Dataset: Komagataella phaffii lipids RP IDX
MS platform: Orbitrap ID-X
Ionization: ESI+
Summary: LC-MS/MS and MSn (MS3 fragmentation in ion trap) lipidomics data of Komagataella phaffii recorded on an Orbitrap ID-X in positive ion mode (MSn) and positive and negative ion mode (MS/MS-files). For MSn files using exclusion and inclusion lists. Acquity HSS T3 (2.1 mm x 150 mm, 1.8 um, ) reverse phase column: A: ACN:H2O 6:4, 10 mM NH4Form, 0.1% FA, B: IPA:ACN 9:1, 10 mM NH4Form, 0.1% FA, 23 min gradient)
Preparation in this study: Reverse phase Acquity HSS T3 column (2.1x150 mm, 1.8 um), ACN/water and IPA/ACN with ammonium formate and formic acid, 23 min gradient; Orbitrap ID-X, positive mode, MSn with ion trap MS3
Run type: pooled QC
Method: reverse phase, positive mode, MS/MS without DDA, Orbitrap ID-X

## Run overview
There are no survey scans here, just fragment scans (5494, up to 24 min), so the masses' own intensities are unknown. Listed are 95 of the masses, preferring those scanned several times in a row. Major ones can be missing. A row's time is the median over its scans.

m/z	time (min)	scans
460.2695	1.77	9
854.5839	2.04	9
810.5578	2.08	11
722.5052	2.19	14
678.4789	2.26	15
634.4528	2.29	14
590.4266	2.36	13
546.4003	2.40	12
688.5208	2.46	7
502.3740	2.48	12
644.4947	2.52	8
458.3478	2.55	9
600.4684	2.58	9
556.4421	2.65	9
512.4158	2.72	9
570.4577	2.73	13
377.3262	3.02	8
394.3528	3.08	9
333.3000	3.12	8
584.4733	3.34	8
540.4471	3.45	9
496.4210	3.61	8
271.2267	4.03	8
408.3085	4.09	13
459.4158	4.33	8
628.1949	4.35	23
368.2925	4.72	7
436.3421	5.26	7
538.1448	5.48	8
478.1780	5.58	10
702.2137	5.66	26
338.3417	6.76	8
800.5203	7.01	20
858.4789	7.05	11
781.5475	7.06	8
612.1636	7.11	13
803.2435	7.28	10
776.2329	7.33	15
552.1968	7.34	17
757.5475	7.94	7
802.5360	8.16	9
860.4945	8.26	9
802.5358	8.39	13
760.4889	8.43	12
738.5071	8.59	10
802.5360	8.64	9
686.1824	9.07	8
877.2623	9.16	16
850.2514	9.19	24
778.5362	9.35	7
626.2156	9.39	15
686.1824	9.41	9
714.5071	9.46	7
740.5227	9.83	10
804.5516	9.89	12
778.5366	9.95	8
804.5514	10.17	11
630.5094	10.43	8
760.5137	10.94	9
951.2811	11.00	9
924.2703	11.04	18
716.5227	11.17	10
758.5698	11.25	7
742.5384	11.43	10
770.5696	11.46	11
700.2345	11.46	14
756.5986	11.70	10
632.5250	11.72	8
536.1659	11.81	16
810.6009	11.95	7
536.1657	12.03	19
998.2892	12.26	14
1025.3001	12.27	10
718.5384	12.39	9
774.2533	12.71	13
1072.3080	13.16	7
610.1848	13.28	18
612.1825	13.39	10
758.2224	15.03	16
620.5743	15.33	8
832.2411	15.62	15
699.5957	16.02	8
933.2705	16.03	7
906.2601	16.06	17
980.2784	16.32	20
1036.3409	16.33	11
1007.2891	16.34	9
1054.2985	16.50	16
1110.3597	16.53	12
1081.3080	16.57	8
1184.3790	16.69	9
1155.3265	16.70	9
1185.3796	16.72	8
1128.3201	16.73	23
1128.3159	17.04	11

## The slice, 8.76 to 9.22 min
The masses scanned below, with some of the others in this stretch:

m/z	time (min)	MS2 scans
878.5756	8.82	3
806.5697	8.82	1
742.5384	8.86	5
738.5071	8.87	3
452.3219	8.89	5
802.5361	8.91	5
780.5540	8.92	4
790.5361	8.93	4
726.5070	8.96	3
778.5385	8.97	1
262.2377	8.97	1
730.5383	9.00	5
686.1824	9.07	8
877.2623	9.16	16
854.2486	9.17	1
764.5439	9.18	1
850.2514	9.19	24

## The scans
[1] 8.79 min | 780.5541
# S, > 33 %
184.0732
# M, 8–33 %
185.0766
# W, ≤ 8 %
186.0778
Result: Lipid: PC 36:5 (C44H78NO8P, [M+H]+).
Peak assignments:
184.0732: C5H15NO4P+

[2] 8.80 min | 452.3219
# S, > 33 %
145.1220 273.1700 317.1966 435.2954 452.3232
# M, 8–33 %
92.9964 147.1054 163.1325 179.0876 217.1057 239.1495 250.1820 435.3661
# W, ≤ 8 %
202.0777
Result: Best ion formula, uncertain: C22H46NO8+.

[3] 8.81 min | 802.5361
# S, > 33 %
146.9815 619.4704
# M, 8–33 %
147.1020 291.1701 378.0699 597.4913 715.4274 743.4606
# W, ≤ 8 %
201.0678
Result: C44H78NNaO8P+; most likely C44H78NO8P as [M+Na]+. No structure assigned. Likely class: Glycerophospholipids.
Peak assignments:
743.4606: C41H69NaO8P+ (loss of C3H9N)
619.4704: C41H63O4+
378.0699: C15H18NNaO7P+
147.1020: C7H15O3+
146.9815: C2H5NaO4P+

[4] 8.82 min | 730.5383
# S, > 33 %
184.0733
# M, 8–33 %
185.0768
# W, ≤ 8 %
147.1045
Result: phosphatidylcholine; PC 32:2; C40H76NO8P; [M+H]+.
Peak assignments:
184.0733: C5H15NO4P+

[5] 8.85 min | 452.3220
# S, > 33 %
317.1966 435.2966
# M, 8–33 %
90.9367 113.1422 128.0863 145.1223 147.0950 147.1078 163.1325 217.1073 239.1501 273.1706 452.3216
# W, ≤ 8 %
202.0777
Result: Best ion formula, uncertain: C22H46NO8+.

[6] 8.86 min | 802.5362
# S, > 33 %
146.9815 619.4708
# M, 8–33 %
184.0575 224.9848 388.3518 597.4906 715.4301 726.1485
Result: C44H78NNaO8P+; most likely C44H78NO8P as [M+Na]+. No structure assigned. Likely class: Glycerophospholipids.
Peak assignments:
715.4301: C39H65NaO8P+ (loss of C5H13N)
619.4708: C41H63O4+
597.4906: C42H63NO+•
184.0575: C6H11NNaO4+
146.9815: C2H5NaO4P+

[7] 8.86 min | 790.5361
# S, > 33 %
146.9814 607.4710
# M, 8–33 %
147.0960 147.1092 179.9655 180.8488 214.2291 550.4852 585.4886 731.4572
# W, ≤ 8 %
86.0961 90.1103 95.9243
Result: C43H78NNaO8P+; most likely C43H78NO8P as [M+Na]+. No structure assigned. Likely class: Glycerophospholipids.
Peak assignments:
607.4710: C40H63O4+
179.9655: CH4NNaO6P+
146.9814: C2H5NaO4P+
86.0961: C5H12N+

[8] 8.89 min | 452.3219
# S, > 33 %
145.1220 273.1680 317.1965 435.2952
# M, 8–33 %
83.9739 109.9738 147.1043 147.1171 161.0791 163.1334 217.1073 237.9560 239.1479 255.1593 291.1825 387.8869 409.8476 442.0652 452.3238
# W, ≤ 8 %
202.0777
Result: Best ion formula, uncertain: C22H46NO8+.

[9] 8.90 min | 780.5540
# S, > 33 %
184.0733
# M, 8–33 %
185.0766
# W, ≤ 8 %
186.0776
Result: PC 36:5, C44H78NO8P, [M+H]+; phosphatidylcholine by its class-specific fragments.
Peak assignments:
184.0733: C5H15NO4P+

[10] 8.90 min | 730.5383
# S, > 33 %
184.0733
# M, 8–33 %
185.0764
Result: Level 3: PC 32:2 | C40H76NO8P | [M+H]+.
Peak assignments:
184.0733: C5H15NO4P+

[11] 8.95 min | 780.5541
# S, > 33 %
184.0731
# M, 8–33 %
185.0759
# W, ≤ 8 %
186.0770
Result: [M+H]+ of PC 36:5, C44H78NO8P (rule-based lipid annotation).
Peak assignments:
184.0731: C5H15NO4P+

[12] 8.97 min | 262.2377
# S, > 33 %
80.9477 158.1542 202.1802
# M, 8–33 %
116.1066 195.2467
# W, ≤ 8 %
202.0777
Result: C14H32NO3+; most likely C14H31NO3 as [M+H]+. No structure assigned.
Peak assignments:
202.1802: C11H24NO2+ (loss of C3H8O)
158.1542: C9H20NO+
116.1066: C6H14NO+
Structure candidates for C14H31NO3 [M+H]+, most likely first:
2-ethoxy-N,N-bis(2-propan-2-yloxyethyl)ethanamine, CCOCCN(CCOC(C)C)CCOC(C)C: 0.09
CCCOCCN(CCOCC)CCOCCC (in silico): 0.08
not listed: 0.83

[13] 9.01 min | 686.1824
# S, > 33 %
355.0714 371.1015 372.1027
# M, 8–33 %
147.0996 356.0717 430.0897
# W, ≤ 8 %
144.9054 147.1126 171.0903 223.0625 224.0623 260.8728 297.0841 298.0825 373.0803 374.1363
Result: Reads as siloxane background ion. This scan alone may not settle the call.

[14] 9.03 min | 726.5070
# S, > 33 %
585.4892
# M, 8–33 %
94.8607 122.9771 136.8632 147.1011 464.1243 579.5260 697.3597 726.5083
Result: Lipid: PE 35:4 (C40H72NO8P, [M+H]+). Only the total of carbons and double bonds is known.
Peak assignments:
726.5083: C40H73NO8P+ (precursor)
147.1011: C7H15O3+

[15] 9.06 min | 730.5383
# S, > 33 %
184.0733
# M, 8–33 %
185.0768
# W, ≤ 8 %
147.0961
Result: Lipid: PC 32:2 (C40H76NO8P, [M+H]+). Only the total of carbons and double bonds is known.
Peak assignments:
184.0733: C5H15NO4P+

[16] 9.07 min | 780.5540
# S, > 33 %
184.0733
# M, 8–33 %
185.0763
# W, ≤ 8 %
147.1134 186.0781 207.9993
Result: Lipid: PC 36:5 (C44H78NO8P, [M+H]+).
Peak assignments:
207.9993: C5H7NO6P+
184.0733: C5H15NO4P+

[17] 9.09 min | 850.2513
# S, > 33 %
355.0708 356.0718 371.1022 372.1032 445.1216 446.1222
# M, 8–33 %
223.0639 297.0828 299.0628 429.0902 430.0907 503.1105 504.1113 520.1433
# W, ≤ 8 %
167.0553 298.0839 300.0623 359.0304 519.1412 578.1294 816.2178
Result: Reads as siloxane background ion. This scan alone may not settle the call.

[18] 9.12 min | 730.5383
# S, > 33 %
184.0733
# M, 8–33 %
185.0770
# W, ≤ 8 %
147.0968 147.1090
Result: [M+H]+ of PC 32:2, C40H76NO8P (rule-based lipid annotation).
Peak assignments:
184.0733: C5H15NO4P+

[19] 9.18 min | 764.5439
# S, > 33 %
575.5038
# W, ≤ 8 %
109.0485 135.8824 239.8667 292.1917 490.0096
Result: Lipid: PG 34:2 (C40H75O10P, [M+NH4]+).
Peak assignments:
575.5038: C37H67O4+
109.0485: C3H9O4+

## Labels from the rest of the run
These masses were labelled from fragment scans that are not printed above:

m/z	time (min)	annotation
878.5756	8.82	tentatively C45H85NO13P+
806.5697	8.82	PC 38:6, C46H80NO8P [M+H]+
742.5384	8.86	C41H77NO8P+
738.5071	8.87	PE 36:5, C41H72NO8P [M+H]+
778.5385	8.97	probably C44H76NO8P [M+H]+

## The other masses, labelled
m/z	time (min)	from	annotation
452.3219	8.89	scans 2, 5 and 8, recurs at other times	tentatively C22H46NO8+ (perhaps background, or a peak's tail)
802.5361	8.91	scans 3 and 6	probably C44H78NO8P [M+Na]+
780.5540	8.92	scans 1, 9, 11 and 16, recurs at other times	PC 36:5, C44H78NO8P [M+H]+ (perhaps background, or a peak's tail)
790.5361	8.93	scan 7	probably C43H78NO8P [M+Na]+
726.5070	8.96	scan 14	PE 35:4, C40H72NO8P [M+H]+
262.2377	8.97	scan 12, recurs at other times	probably C14H31NO3 [M+H]+ (perhaps background, or a peak's tail)
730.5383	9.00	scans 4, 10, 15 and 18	PC 32:2, C40H76NO8P [M+H]+
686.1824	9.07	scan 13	probably a siloxane background ion
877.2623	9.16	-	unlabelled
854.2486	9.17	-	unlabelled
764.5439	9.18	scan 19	PG 34:2 or its isomer BMP, C40H75O10P [M+NH4]+
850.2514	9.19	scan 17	probably a siloxane background ion